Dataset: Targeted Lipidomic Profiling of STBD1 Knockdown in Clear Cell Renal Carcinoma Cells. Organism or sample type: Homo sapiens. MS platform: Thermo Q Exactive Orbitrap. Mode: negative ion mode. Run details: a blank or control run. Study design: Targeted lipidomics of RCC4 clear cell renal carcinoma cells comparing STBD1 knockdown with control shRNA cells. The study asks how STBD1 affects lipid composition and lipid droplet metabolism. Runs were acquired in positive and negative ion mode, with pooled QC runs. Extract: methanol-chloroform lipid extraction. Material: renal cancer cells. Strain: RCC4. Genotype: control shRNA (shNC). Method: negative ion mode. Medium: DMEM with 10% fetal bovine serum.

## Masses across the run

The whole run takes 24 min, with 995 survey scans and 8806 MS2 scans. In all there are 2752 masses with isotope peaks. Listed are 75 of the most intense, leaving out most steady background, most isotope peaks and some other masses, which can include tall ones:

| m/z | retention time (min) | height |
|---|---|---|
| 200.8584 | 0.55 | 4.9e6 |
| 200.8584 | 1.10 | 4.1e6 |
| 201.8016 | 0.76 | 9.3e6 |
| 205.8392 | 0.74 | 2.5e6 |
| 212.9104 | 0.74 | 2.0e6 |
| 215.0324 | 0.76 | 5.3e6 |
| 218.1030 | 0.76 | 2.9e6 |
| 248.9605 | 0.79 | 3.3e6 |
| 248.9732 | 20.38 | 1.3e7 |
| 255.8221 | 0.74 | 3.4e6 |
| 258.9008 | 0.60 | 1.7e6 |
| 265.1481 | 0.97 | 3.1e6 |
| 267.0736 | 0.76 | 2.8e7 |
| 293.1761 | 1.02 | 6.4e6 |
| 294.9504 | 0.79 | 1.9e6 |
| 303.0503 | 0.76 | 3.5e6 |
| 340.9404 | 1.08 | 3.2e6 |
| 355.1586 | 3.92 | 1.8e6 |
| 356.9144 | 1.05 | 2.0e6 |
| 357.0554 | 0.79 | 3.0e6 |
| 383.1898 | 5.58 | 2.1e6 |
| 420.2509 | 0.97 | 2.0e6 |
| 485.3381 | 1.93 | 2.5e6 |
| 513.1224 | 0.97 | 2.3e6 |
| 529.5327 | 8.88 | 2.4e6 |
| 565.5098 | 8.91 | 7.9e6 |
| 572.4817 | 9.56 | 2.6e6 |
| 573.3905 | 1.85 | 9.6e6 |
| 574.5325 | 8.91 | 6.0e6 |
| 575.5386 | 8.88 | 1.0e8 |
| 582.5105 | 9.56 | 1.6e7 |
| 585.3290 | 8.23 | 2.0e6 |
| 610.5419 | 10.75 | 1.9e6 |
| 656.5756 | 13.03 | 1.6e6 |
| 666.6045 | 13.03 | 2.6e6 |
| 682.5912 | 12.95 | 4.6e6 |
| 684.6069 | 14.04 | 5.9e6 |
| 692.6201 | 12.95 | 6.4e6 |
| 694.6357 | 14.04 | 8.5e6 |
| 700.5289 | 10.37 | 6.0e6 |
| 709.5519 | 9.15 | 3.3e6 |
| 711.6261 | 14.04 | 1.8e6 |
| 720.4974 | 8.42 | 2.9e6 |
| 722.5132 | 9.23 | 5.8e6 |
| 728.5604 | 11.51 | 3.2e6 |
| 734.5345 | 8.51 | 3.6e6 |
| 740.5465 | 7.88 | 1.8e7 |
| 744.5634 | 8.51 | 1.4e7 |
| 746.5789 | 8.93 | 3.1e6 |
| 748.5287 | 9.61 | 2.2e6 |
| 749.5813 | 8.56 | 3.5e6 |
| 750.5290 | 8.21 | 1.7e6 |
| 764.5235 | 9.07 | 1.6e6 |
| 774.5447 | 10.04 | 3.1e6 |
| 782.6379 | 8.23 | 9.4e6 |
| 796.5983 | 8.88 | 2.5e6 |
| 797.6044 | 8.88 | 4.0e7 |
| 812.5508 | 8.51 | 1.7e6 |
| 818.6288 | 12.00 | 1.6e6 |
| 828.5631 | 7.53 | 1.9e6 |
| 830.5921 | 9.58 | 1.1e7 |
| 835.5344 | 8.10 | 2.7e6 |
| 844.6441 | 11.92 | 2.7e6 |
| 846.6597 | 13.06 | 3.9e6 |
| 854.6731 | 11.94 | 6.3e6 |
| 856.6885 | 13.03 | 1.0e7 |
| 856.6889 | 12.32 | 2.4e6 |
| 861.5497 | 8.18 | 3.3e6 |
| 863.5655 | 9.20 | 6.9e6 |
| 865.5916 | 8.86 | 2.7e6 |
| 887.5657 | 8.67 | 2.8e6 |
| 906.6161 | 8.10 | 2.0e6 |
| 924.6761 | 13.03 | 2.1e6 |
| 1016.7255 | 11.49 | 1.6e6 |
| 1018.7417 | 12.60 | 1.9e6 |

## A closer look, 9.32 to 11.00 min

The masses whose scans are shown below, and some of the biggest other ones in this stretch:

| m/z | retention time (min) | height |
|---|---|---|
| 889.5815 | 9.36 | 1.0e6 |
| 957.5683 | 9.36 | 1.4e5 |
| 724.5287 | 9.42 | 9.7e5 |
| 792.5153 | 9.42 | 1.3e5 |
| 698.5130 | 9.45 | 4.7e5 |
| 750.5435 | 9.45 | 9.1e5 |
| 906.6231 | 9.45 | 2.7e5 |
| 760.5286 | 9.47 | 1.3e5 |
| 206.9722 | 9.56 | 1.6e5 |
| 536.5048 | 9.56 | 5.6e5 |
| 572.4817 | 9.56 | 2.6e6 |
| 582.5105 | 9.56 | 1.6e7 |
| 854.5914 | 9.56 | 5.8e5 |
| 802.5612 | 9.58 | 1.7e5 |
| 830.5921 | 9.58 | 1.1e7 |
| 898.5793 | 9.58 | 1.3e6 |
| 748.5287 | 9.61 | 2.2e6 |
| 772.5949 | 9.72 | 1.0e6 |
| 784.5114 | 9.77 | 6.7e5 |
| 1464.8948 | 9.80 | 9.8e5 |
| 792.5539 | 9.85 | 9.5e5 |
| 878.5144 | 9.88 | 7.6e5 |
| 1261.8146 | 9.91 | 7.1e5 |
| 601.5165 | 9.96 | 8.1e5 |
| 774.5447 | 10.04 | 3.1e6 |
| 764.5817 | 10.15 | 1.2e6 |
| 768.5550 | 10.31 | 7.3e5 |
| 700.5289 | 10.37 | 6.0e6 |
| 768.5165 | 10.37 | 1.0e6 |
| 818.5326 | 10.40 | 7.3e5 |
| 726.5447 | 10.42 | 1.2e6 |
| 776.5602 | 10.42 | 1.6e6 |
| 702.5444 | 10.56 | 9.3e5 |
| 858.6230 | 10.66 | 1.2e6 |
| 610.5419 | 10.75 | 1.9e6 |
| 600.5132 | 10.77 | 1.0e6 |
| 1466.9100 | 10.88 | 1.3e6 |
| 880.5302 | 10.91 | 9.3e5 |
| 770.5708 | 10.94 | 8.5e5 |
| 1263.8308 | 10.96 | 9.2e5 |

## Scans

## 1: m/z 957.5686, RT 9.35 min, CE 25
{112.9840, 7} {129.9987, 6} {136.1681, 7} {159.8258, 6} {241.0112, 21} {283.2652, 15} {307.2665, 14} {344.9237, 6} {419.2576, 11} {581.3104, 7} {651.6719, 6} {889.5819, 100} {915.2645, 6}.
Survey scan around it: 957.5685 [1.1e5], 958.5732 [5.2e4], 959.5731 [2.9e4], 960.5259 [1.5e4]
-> Lipid PI 38:2 (C47H87O13P, [M-H+HCOONa]-); chains and positions are not fixed. Another ion of the same compound would help confirm this.
Assigned peaks:
581.3104 C27H50O11P-
889.5819 C47H86O13P- loss of CHNaO2

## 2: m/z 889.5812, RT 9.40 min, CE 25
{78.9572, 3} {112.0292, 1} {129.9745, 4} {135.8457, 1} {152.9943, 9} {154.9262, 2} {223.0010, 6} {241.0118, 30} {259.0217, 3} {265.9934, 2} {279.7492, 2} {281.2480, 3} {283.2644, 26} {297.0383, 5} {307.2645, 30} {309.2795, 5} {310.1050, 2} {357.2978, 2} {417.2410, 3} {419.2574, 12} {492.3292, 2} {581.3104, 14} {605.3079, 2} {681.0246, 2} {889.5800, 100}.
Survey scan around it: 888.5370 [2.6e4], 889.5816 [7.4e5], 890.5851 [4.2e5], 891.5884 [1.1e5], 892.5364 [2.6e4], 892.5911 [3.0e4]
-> Appears at about the same time as scan 1, and the two masses fit one molecule, C47H87O13P, as [M-H+HCOONa]- there and [M-H]- here. PI 18:0_20:2, C47H87O13P, [M-H]-; phosphatidylinositol by its class-specific fragments.
Assigned peaks:
223.0010 C6H8O7P-
241.0118 C6H10O8P-
259.0217 C6H12O9P-
281.2480 C18H33O2-
283.2644 C18H35O2-
297.0383 C9H14O9P-
307.2645 C20H35O2-
309.2795 C20H37O2-
417.2410 C21H38O6P-
419.2574 C21H40O6P-
581.3104 C27H50O11P-
605.3079 C29H50O11P-
889.5800 precursor

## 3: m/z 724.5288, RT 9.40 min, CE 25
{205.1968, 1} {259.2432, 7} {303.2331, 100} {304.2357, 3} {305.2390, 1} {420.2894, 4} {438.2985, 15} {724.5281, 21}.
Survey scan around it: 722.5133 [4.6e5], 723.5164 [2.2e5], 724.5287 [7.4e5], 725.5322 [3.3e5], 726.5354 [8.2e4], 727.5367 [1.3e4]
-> The ion is C41H75NO7P-.
Assigned peaks:
259.2432 C19H31-
303.2331 C20H31O2-
420.2894 C21H43NO5P-
438.2985 C21H45NO6P-
724.5281 precursor

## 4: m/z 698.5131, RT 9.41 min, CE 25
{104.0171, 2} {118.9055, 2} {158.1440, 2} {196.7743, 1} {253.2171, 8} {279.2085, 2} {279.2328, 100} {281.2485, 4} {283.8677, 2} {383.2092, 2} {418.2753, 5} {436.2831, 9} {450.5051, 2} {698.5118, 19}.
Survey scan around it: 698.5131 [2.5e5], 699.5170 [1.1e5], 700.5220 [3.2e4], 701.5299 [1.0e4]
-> Likely formula C39H74NO7P ([M-H]-, ion C39H73NO7P-).
Assigned peaks:
253.2171 C16H29O2-
279.2328 C18H31O2-
281.2485 C18H33O2-
436.2831 C21H43NO6P-
698.5118 precursor

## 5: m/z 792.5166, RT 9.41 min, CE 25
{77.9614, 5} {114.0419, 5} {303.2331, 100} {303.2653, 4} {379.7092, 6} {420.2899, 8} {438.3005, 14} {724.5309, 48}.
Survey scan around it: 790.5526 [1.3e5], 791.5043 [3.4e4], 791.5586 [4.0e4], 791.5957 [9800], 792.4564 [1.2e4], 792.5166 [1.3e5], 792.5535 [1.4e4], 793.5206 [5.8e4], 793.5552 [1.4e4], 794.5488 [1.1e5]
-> The ion is C42H76NNaO9P-. Class: Glycerophospholipids. Another ion of the same compound would help confirm this.
Assigned peaks:
303.2331 C20H31O2-
420.2899 C28H38NO2-

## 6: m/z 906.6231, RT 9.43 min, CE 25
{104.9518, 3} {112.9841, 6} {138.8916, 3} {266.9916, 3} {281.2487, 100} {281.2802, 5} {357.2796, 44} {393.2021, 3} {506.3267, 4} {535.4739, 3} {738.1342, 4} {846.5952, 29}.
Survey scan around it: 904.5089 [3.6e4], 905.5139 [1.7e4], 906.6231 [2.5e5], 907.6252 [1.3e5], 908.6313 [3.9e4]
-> The ion is C51H89NO10P-.
Assigned peaks:
281.2487 C18H33O2-
357.2796 C24H37O2-

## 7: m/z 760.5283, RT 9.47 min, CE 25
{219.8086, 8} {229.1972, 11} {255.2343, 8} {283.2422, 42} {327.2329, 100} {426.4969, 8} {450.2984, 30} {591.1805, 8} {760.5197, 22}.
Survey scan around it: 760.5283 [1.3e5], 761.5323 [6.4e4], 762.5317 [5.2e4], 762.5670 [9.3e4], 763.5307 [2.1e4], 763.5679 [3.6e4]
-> Likely formula C44H76NO7P ([M-H]-, ion C44H75NO7P-).
Assigned peaks:
283.2422 C21H31-
327.2329 C22H31O2-
450.2984 C22H45NO6P-
760.5197 precursor

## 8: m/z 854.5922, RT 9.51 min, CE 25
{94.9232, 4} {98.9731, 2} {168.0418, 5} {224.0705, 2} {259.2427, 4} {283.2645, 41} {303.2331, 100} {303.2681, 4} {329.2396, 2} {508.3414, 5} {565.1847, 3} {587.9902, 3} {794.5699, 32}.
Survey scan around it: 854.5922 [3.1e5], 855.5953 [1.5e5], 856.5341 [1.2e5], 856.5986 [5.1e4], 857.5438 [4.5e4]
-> Fragments are those of a phosphatidylcholine. Mass fits PC 18:0_20:4, C46H84NO8P, as [M+HCOO]-.
Assigned peaks:
259.2427 C19H31-
283.2645 C18H35O2-
303.2331 C20H31O2-
508.3414 C25H51NO7P-
794.5699 C45H81NO8P- loss of C2H4O2

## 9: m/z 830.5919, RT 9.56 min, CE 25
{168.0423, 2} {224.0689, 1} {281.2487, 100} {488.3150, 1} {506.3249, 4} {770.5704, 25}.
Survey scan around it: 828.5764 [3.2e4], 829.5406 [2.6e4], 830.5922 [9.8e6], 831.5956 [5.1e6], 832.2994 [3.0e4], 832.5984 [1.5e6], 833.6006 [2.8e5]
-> The fragments point to phosphatidylcholine: PC 18:1_18:1, C44H84NO8P, [M+HCOO]-.
Assigned peaks:
281.2487 C18H33O2-
770.5704 C43H81NO8P- loss of C2H4O2

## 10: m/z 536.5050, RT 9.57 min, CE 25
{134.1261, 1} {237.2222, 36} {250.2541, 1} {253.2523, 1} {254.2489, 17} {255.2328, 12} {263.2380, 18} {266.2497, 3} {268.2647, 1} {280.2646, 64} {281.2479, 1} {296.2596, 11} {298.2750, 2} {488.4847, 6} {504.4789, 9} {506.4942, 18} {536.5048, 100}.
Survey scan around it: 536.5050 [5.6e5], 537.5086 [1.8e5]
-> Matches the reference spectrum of Cer 34:1;O2: C34H67NO3, ion [M-H]-.
Assigned peaks:
237.2222 C16H29O-
254.2489 C16H32NO-
255.2328 C16H31O2-
263.2380 C18H31O-
280.2646 C18H34NO-
296.2596 C18H34NO2-
488.4847 C33H62NO- loss of CH4O2
504.4789 C33H62NO2- loss of CH4O
506.4942 C33H64NO2- loss of CH2O
536.5048 precursor

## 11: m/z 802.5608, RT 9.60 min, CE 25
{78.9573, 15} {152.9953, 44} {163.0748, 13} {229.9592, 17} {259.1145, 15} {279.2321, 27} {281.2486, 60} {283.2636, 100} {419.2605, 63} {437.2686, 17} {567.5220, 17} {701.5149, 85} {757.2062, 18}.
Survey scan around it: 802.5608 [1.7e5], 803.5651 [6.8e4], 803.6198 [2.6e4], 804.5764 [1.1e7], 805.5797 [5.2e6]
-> Likely formula C43H82NO10P ([M-H]-, ion C43H81NO10P-). Class: Glycerophospholipids.
Assigned peaks:
152.9953 C3H6O5P-
279.2321 C18H31O2-
281.2486 C18H33O2-
283.2636 C18H35O2-
437.2686 C28H37O4-
701.5149 C42H72NO5P-•

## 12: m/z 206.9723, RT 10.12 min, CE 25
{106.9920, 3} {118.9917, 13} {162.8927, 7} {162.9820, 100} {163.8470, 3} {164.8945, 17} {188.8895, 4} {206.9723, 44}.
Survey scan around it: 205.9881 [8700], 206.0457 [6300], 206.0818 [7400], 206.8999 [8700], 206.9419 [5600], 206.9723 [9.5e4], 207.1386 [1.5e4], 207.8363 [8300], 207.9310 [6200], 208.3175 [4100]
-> Likely inorganic or metal-containing ion.

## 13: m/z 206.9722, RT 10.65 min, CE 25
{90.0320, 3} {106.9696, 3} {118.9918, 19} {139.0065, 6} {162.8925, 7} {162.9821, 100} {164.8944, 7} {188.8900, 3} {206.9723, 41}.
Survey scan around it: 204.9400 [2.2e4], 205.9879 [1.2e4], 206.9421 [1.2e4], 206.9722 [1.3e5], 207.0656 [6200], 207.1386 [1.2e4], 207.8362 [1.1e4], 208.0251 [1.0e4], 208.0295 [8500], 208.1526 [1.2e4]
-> Likely inorganic or metal-containing ion.

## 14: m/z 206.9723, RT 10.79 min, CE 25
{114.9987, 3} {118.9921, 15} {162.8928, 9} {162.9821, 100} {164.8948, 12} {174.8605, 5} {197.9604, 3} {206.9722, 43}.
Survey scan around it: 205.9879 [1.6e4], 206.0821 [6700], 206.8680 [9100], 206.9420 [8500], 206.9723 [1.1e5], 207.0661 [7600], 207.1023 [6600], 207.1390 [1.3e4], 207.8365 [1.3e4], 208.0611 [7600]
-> Likely inorganic or metal-containing ion.

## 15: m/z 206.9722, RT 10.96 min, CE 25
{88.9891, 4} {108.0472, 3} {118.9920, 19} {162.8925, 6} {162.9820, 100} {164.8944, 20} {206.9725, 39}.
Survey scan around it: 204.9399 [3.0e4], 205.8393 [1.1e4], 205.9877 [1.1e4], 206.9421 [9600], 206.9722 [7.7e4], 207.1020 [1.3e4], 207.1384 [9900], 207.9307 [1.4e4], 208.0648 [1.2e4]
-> Likely inorganic or metal-containing ion.

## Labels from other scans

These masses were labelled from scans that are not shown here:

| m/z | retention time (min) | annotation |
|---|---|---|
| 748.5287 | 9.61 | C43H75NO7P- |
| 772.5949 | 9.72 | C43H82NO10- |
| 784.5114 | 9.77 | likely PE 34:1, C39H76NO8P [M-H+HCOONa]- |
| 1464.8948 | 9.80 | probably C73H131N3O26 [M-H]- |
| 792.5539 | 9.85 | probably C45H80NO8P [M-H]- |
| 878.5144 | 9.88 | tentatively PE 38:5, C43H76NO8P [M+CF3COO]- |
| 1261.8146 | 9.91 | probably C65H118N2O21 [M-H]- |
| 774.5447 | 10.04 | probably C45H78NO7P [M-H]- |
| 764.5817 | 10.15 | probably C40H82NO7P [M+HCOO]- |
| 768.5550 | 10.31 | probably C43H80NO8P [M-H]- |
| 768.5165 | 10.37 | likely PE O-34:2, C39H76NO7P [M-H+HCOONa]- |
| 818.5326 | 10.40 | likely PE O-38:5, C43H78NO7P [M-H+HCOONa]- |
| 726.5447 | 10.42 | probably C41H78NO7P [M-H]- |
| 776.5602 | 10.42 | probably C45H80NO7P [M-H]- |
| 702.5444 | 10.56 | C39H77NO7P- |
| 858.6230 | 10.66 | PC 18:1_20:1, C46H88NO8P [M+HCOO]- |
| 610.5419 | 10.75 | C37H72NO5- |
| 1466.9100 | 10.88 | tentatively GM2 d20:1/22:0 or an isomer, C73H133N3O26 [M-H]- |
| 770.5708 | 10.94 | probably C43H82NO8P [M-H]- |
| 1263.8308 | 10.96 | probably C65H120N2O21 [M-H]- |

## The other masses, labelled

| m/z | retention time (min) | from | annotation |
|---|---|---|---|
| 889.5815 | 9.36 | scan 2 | PI 18:0_20:2, C47H87O13P [M-H]- |
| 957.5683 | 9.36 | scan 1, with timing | probably [M-H+HCOONa]- of the molecule that gives 889.5815 (PI 18:0_20:2) |
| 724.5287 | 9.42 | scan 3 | C41H75NO7P- |
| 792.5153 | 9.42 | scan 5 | probably C42H76NNaO9P- |
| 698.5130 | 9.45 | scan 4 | probably C39H74NO7P [M-H]- |
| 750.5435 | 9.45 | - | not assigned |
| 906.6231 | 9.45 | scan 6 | C51H89NO10P- |
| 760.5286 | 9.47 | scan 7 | probably C44H76NO7P [M-H]- |
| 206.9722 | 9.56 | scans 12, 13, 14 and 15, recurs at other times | probably an inorganic or metal-containing ion (perhaps background, or a peak's tail) |
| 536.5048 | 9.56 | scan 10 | putatively Cer 34:1;O2, C34H67NO3 [M-H]- |
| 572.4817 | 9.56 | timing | probably [M+Cl]- of the molecule that gives 536.5048 (putatively Cer 34:1;O2) |
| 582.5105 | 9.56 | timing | probably [M+HCOO]- of the molecule that gives 536.5048 (putatively Cer 34:1;O2) |
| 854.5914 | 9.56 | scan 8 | PC 18:0_20:4, C46H84NO8P [M+HCOO]- |
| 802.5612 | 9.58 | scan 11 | probably C43H82NO10P [M-H]- |
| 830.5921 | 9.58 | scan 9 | PC 18:1_18:1, C44H84NO8P [M+HCOO]- |
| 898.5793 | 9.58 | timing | probably [M+HCOO+HCOONa]- of the molecule that gives 830.5921 (PC 18:1_18:1) |
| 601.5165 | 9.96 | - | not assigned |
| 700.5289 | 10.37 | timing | probably [M-H]- of the molecule that gives 768.5165 (likely PE O-34:2) |
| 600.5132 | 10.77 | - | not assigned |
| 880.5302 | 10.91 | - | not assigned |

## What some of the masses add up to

- At 9.36 min, 2 masses probably come from one molecule, PI 18:0_20:2 (C47H87O13P): 889.5815 [M-H]- and 957.5683 [M-H+HCOONa]-.
- At 9.56 min, 3 masses probably come from one molecule, putatively Cer 34:1;O2 (C34H67NO3): 536.5048 [M-H]-, 582.5105 [M+HCOO]- and 572.4817 [M+Cl]-.
- At 9.58 min, 2 masses probably come from one molecule, PC 18:1_18:1 (C44H84NO8P): 830.5921 [M+HCOO]- and 898.5793 [M+HCOO+HCOONa]-.
- At 10.37 min, 2 masses probably come from one molecule, likely PE O-34:2 (C39H76NO7P): 768.5165 [M-H+HCOONa]- and 700.5289 [M-H]-.